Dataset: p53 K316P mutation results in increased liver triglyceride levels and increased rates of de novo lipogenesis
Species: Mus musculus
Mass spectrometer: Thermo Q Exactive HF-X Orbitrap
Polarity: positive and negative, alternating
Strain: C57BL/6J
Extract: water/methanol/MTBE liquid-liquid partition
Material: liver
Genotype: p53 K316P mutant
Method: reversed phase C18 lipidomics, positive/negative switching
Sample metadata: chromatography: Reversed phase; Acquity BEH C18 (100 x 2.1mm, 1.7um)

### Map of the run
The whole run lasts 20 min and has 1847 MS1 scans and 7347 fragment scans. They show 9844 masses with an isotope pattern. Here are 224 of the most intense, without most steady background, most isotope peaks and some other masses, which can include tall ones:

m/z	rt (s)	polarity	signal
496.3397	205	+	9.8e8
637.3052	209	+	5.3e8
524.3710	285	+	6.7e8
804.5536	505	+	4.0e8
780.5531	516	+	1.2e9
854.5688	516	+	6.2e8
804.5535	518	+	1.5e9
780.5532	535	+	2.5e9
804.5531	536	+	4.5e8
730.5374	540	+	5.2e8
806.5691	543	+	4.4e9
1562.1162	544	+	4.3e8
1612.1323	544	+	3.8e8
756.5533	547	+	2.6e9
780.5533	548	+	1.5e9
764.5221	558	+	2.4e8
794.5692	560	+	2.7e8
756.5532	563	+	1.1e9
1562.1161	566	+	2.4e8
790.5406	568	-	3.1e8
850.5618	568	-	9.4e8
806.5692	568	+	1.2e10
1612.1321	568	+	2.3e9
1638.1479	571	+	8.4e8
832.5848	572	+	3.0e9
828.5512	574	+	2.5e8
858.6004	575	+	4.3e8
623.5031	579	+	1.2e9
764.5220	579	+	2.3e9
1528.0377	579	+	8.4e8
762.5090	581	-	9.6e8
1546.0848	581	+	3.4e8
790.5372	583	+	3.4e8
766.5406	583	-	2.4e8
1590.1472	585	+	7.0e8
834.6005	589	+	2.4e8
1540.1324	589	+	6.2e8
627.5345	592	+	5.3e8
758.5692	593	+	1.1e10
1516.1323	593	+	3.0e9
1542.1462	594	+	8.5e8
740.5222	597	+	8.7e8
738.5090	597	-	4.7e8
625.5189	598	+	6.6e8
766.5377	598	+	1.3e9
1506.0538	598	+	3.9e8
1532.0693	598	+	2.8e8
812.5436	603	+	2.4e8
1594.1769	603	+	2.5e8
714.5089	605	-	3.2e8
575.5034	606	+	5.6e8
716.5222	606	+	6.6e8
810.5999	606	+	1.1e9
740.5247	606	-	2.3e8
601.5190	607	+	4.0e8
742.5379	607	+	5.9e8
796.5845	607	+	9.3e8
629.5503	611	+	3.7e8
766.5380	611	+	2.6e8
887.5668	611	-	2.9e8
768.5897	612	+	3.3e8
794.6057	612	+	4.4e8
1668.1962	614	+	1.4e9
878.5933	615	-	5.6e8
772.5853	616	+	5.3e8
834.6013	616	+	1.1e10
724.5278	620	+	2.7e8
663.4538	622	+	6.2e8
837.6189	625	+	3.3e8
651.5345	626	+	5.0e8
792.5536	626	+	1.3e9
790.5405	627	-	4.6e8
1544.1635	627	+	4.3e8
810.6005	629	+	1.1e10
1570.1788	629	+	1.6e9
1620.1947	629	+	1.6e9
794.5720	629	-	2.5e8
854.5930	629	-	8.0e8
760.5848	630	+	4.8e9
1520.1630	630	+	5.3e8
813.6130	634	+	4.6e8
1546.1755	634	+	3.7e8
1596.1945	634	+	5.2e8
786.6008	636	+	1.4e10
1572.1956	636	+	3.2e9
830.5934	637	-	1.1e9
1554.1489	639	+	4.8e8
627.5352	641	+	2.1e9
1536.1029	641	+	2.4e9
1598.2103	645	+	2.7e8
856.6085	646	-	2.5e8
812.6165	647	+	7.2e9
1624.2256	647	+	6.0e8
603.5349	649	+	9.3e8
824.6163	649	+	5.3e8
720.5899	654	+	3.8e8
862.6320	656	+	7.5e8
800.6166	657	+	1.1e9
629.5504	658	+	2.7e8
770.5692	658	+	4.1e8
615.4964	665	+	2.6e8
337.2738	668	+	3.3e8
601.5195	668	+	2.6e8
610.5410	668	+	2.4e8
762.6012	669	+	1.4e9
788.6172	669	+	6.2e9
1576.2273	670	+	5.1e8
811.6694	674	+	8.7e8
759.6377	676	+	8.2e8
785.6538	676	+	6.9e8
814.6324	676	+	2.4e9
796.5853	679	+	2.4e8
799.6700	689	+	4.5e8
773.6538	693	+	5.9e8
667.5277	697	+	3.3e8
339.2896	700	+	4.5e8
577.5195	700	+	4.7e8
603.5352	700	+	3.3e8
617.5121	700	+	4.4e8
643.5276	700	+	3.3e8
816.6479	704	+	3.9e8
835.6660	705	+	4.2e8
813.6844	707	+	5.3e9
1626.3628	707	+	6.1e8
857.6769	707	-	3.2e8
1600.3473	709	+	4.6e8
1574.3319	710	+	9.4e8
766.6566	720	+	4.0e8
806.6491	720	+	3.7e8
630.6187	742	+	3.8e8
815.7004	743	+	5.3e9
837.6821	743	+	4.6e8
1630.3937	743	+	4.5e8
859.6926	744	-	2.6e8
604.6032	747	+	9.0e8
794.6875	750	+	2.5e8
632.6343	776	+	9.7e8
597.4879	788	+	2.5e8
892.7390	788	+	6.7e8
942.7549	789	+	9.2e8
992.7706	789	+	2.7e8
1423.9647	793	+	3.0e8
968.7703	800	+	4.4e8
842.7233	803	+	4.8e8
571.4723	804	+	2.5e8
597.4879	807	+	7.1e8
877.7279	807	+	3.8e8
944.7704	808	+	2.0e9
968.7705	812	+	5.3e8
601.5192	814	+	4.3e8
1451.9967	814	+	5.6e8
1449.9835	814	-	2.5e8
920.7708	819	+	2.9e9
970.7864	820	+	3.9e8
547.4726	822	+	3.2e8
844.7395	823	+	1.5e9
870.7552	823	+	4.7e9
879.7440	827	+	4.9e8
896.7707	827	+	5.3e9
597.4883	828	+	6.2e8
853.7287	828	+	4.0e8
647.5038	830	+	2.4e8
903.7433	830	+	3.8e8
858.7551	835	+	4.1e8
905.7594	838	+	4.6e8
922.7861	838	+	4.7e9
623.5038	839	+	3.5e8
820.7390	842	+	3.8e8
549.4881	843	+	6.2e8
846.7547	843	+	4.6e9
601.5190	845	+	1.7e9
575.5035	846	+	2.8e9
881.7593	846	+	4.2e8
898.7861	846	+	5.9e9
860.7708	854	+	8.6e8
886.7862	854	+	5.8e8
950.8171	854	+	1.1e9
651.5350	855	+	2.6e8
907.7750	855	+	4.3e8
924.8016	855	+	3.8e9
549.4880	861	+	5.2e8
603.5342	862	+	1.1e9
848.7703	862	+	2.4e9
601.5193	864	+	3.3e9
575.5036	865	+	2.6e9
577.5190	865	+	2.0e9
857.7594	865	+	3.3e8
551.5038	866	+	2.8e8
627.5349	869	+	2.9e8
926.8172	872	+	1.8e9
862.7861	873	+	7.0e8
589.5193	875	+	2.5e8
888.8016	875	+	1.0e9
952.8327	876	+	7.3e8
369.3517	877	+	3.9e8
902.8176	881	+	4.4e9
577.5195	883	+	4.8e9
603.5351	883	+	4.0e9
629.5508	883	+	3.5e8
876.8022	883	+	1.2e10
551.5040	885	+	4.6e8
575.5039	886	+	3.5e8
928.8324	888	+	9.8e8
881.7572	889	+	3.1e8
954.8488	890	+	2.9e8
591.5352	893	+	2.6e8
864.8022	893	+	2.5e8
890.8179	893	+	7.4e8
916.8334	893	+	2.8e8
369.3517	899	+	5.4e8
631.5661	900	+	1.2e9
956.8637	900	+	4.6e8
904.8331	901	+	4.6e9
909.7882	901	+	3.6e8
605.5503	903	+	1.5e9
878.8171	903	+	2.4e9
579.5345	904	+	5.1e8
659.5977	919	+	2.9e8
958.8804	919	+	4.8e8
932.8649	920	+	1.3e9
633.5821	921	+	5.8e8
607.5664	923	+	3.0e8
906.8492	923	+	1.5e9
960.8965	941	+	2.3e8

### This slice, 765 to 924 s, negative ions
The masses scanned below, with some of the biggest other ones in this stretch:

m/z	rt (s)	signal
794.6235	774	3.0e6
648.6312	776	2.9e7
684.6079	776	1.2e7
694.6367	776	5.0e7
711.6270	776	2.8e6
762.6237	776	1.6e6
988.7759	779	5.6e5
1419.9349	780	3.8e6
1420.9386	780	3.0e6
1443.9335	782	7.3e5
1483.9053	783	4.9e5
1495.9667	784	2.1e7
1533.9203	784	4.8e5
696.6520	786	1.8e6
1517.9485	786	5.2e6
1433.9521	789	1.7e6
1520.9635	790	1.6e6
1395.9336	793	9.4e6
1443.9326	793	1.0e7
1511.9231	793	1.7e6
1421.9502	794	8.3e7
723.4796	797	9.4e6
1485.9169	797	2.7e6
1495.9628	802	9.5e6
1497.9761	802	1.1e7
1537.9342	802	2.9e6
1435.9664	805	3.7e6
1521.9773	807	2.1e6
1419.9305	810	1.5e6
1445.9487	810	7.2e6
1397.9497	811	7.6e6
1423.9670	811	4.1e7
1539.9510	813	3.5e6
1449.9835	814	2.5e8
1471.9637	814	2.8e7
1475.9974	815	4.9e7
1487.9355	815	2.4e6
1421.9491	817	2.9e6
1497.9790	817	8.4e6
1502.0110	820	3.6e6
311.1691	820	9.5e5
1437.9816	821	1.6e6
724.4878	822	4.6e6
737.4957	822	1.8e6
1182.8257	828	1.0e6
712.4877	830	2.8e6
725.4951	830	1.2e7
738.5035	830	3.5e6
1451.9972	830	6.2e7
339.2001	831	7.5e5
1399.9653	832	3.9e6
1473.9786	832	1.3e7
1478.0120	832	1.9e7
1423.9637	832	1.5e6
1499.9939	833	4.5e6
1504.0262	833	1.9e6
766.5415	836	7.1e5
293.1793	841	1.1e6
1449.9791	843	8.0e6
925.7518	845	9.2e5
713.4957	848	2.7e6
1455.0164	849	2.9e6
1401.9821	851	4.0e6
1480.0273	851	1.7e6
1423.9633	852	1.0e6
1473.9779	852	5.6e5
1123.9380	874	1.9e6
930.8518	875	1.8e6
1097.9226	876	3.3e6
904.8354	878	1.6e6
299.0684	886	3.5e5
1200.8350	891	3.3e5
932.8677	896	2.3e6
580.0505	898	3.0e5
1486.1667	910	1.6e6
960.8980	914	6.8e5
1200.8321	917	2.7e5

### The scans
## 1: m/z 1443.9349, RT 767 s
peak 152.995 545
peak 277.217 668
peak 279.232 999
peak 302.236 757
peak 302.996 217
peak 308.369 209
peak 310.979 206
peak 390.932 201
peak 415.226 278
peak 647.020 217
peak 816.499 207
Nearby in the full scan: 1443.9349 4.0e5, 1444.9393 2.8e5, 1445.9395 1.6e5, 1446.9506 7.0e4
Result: Tentative composition C81H137O17P2-.

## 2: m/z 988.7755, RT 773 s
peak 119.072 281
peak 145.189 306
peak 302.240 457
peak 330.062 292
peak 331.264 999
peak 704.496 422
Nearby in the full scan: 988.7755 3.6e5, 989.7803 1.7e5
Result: Tentatively the lipid PE 54:5 (C59H108NO8P, [M-H]-). This scan alone may not settle the call. (p = 0.60).
Peak assignments:
  119.072: C5H11O3-
  331.264: C22H35O2-

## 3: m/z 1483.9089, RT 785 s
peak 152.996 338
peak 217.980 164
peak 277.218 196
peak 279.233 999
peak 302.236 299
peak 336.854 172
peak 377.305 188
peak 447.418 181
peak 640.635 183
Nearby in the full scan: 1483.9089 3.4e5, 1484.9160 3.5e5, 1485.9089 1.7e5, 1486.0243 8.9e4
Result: Tentatively the lipid CL 66:5 (C75H136O17P2, [M+CF3COO]-). Another ion of the same compound would help confirm this. (p = 0.60).
Peak assignments:
  277.218: C18H29O2-
  279.233: C18H31O2-
  447.418: C28H54F3-

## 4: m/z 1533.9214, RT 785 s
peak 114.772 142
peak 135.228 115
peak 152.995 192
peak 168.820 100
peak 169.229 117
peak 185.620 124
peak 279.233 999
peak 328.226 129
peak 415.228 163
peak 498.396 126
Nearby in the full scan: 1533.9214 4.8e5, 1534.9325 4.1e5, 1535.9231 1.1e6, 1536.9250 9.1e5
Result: Tentatively the lipid CL 70:8 (C79H138O17P2, [M+CF3COO]-). Another ion of the same compound would help confirm this. (p = 0.69).
Peak assignments:
  279.233: C18H31O2-

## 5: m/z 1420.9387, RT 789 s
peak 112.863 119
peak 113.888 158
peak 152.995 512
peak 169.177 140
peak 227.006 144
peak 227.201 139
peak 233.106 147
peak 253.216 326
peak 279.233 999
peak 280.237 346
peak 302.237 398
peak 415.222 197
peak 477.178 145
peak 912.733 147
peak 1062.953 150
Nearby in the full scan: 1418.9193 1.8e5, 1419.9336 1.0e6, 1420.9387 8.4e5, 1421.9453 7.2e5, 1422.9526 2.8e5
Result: Tentative composition C79H137O17P2-. The selected precursor is its M+1 isotope peak.

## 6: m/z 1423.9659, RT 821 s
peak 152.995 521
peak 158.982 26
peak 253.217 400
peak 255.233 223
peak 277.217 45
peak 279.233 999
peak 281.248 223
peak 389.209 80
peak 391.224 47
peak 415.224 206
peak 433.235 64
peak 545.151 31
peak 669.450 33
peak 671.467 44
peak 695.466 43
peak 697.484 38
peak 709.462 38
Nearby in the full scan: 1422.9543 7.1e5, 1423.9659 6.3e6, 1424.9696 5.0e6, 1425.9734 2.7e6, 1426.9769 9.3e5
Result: Tentative composition C79H141O17P2-. This scan alone may not settle the call.

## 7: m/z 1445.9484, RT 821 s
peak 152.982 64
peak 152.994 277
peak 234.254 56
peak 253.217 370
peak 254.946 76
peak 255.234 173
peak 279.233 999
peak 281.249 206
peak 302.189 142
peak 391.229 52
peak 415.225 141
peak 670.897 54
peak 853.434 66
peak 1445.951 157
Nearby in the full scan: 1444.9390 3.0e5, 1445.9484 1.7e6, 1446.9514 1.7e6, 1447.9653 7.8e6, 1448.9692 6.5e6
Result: Tentative composition C81H139O17P2-. This scan alone may not settle the call. (p = 0.70).
Peak assignments:
  255.234: C16H31O2-
  279.233: C18H31O2-
  281.249: C18H33O2-
  302.189: C19H26O3-•
  391.229: C26H31O3-
  1445.951: C81H139O17P2- precursor

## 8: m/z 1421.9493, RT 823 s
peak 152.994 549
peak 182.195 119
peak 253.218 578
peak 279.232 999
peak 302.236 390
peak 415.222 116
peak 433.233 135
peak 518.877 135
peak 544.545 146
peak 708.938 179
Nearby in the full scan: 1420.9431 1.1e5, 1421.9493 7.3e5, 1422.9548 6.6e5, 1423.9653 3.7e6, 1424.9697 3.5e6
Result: Tentative composition C79H139O17P2-. This scan alone may not settle the call.

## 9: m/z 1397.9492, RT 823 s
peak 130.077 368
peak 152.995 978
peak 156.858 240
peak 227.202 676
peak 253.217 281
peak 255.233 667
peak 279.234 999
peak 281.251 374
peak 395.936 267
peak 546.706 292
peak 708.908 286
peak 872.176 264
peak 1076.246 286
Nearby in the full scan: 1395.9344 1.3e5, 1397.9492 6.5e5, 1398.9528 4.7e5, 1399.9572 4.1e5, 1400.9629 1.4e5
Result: Likely formula C77H140O17P2 ([M-H]-, ion C77H139O17P2-).

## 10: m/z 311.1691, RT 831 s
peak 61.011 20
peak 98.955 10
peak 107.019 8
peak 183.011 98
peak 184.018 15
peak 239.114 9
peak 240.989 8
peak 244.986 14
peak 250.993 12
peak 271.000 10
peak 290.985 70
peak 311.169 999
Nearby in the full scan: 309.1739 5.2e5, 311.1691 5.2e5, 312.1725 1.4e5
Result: Composition C17H27O3S-; not identified further.

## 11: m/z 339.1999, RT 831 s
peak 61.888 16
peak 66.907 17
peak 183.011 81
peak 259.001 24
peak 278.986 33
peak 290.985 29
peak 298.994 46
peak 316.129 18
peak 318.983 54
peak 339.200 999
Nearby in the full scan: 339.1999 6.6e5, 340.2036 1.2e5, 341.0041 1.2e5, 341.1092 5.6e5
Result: Likely formula C19H32O3S ([M-H]-, ion C19H31O3S-).

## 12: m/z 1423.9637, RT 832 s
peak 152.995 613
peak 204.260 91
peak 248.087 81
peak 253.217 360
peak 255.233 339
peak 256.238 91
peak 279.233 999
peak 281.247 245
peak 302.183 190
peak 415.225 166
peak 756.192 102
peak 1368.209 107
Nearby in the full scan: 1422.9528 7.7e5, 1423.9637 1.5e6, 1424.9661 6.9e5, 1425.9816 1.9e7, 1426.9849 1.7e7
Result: Likely formula C79H142O17P2 ([M-H]-, ion C79H141O17P2-).

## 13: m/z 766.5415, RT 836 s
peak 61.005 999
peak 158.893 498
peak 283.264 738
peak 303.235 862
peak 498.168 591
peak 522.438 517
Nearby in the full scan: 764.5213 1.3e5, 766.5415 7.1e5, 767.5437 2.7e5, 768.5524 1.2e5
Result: Tentative composition C43H77NO8P-. (p = 0.82). Likely class: Glycerophospholipids.
Peak assignments:
  283.264: C18H35O2-
  303.235: C20H31O2-

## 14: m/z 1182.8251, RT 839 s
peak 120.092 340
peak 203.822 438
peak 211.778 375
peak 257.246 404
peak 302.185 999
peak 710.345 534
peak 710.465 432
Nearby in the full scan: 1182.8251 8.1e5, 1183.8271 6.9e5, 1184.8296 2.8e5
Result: Tentative composition C62H108N11O11-. Another ion of the same compound would help confirm this. (p = 0.58).
Peak assignments:
  257.246: C12H29N6-
  710.345: C36H48N5O10-

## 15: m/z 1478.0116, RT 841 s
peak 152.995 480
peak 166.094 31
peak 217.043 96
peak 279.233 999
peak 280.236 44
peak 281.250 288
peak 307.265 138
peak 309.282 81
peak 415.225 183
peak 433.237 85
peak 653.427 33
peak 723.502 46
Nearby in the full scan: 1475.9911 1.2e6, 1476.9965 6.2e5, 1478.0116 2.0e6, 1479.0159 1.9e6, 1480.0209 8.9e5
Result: Tentative composition C83H145O17P2-. The selected precursor is its M+2 isotope peak. (p = 0.64)

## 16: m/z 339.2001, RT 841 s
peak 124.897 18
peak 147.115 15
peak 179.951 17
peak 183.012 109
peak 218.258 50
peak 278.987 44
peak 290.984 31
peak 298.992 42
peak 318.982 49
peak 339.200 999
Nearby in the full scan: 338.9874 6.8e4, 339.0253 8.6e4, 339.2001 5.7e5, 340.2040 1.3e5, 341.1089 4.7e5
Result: Likely formula C19H32O3S ([M-H]-, ion C19H31O3S-).

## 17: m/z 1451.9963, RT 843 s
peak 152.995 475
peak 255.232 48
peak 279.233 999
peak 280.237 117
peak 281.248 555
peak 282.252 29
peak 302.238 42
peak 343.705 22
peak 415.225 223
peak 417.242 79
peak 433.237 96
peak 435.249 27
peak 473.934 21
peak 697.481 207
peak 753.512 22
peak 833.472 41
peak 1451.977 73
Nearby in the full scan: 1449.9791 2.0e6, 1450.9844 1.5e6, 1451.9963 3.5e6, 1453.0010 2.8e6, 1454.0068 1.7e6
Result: Tentative composition C81H145O17P2-.

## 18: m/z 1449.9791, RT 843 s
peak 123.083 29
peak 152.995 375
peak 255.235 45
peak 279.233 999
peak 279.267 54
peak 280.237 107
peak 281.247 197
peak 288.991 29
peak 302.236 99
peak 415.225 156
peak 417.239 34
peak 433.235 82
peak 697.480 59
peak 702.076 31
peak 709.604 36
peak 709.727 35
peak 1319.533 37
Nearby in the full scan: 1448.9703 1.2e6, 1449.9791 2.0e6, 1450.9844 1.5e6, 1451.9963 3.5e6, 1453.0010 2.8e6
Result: Likely formula C81H144O17P2 ([M-H]-, ion C81H143O17P2-). (p = 0.72). Likely class: Glycerophospholipids. This scan alone may not settle the call.
Peak assignments:
  255.235: C16H31O2-
  279.233: C18H31O2-

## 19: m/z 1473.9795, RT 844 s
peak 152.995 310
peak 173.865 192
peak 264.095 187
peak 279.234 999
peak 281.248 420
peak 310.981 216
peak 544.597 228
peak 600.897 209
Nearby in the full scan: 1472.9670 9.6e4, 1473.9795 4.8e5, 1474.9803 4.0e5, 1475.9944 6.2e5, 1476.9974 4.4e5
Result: Tentative composition C81H144NaO17P2-. (p = 0.72). Likely class: Glycerophospholipids. Another ion of the same compound would help confirm this.
Peak assignments:
  152.995: CH7NaO5P-
  264.095: C21H12-•
  279.234: C18H31O2-
  281.248: C16H34NaO2-

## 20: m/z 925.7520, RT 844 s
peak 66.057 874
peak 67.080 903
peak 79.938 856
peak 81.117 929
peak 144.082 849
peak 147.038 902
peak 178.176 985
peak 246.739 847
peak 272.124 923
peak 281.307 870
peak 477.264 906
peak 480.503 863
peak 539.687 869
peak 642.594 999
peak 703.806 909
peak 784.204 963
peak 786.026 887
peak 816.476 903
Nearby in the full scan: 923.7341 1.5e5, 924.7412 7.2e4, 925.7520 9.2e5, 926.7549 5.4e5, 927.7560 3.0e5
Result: Tentative composition C58H101O8-. Some main peaks are unassigned, so the spectrum may be mixed.

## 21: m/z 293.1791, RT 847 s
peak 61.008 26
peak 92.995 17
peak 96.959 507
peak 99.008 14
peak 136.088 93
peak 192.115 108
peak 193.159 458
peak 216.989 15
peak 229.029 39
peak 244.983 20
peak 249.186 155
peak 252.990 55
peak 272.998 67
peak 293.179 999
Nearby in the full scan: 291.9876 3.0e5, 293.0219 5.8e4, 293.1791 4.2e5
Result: Likely formula C14H30O4S ([M-H]-, ion C14H29O4S-).

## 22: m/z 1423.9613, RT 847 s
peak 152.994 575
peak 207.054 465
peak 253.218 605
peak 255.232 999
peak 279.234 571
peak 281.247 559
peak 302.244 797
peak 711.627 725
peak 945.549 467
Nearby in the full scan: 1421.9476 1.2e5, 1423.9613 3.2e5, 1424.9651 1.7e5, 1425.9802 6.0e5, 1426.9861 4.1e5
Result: Tentative composition C79H141O17P2-. This scan alone may not settle the call.

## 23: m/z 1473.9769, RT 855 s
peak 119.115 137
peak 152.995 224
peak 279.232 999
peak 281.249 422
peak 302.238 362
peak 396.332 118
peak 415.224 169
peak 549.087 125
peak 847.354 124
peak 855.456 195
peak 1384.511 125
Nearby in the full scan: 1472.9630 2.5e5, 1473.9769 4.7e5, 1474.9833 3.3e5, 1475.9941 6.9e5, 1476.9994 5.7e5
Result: Tentative composition C83H143O17P2-.

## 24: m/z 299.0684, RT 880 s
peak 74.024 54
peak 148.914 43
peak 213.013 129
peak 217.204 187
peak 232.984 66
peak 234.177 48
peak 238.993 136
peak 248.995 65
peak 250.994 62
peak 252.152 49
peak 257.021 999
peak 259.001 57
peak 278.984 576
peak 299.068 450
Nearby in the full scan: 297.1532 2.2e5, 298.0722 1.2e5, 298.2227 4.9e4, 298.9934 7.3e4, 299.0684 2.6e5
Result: Mass differences fit C3H6 to 257.021. Small ions: 74.024 C2H4NO2-.

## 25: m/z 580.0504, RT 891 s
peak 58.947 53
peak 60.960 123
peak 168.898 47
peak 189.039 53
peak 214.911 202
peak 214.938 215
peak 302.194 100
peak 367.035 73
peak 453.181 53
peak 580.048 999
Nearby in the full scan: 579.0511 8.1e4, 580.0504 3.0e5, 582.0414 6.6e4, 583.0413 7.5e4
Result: Reads as inorganic or metal-containing ion. (p = 0.65)

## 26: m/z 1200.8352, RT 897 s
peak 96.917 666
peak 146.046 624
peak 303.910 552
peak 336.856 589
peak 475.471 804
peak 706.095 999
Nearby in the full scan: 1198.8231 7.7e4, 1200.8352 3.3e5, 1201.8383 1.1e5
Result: Tentative composition C62H110N11O12-. Some main peaks are unassigned, so the spectrum may be mixed.

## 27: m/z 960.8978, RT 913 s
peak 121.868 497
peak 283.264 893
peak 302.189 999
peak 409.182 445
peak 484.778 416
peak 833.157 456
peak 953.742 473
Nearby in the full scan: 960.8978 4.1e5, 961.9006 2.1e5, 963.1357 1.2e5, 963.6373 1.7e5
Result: Tentative composition C61H118NO6-.

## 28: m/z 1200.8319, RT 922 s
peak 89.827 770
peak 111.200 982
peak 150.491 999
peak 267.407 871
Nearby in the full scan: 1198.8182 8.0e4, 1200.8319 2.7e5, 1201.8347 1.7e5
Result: Tentative composition C62H110N11O12-. This scan alone may not settle the call. Some main peaks are unassigned, so the spectrum may be mixed.

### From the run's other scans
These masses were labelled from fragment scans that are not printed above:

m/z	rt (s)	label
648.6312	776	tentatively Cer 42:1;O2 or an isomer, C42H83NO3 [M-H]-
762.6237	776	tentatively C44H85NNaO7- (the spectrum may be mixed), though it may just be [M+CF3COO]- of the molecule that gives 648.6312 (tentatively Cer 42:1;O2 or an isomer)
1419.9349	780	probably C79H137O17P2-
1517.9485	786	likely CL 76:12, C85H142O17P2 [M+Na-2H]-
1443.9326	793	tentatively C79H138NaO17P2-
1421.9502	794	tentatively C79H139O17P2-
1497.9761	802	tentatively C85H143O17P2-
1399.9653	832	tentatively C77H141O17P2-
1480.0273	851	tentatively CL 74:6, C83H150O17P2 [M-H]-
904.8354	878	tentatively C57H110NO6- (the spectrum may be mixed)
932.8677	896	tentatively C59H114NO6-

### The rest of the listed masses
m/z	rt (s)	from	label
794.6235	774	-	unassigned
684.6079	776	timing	probably [M+Cl]- of the molecule that gives 648.6312 (tentatively Cer 42:1;O2 or an isomer)
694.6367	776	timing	probably [M+HCOO]- of the molecule that gives 648.6312 (tentatively Cer 42:1;O2 or an isomer)
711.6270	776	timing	probably [M+NO3]- of the molecule that gives 648.6312 (tentatively Cer 42:1;O2 or an isomer)
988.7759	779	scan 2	tentatively PE 54:5, C59H108NO8P [M-H]-
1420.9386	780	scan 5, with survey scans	probably an isotope peak of 1419.9349
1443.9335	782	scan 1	tentatively C81H137O17P2-
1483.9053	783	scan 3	tentatively CL 66:5, C75H136O17P2 [M+CF3COO]-
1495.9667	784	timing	probably [M-H]- of the molecule that gives 1517.9485 (likely CL 76:12)
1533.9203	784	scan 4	tentatively CL 70:8, C79H138O17P2 [M+CF3COO]-
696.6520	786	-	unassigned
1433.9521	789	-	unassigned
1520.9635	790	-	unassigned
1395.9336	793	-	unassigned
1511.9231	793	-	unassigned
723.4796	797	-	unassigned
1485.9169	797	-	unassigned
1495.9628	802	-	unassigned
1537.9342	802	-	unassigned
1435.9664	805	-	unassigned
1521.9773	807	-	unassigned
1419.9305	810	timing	probably [M+Na-2H]- of the molecule that gives 1397.9497 (C77H140O17P2)
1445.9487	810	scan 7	tentatively C81H139O17P2-
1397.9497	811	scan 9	probably C77H140O17P2 [M-H]-
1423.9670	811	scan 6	tentatively C79H141O17P2-
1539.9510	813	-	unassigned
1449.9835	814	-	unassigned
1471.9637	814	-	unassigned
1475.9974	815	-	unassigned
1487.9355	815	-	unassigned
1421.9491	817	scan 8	tentatively C79H139O17P2-
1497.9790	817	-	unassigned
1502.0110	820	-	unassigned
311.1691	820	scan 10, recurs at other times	probably C17H27O3S- (perhaps background, or a peak's tail)
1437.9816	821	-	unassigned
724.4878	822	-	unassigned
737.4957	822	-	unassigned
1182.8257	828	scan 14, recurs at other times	tentatively C62H108N11O11- (perhaps background, or a peak's tail)
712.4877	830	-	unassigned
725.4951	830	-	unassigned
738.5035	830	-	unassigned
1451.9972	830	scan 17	tentatively C81H145O17P2-
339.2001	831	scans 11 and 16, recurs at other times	probably C19H32O3S [M-H]- (perhaps background, or a peak's tail)
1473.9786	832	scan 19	tentatively C81H144NaO17P2-
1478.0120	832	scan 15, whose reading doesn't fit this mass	unassigned
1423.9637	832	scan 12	probably C79H142O17P2 [M-H]-
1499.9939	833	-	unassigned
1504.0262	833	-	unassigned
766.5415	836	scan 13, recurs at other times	tentatively C43H77NO8P- (perhaps background, or a peak's tail)
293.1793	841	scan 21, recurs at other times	probably C14H30O4S [M-H]- (perhaps background, or a peak's tail)
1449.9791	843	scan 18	probably C81H144O17P2 [M-H]-
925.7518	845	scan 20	tentatively C58H101O8- (the spectrum may be mixed)
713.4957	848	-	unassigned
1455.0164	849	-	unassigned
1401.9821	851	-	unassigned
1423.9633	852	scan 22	tentatively C79H141O17P2-
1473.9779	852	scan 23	tentatively C83H143O17P2-
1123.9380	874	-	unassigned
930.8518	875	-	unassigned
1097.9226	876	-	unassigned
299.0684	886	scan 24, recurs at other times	unassigned (perhaps background, or a peak's tail)
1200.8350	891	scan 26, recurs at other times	tentatively C62H110N11O12- (the spectrum may be mixed) (perhaps background, or a peak's tail)
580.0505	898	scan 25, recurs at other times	probably an inorganic or metal-containing ion (perhaps background, or a peak's tail)
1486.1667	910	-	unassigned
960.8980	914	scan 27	tentatively C61H118NO6-
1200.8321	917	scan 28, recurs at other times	tentatively C62H110N11O12- (the spectrum may be mixed) (perhaps background, or a peak's tail)

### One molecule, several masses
- At 776 s, 4 masses probably come from one molecule, tentatively Cer 42:1;O2 or an isomer (C42H83NO3): 648.6312 [M-H]-, 694.6367 [M+HCOO]-, 684.6079 [M+Cl]- and 711.6270 [M+NO3]-.
- At 786 s, 2 masses probably come from one molecule, likely CL 76:12 (C85H142O17P2): 1517.9485 [M+Na-2H]- and 1495.9667 [M-H]-.
- At 811 s, 2 masses probably come from one molecule, C77H140O17P2: 1397.9497 [M-H]- and 1419.9305 [M+Na-2H]-.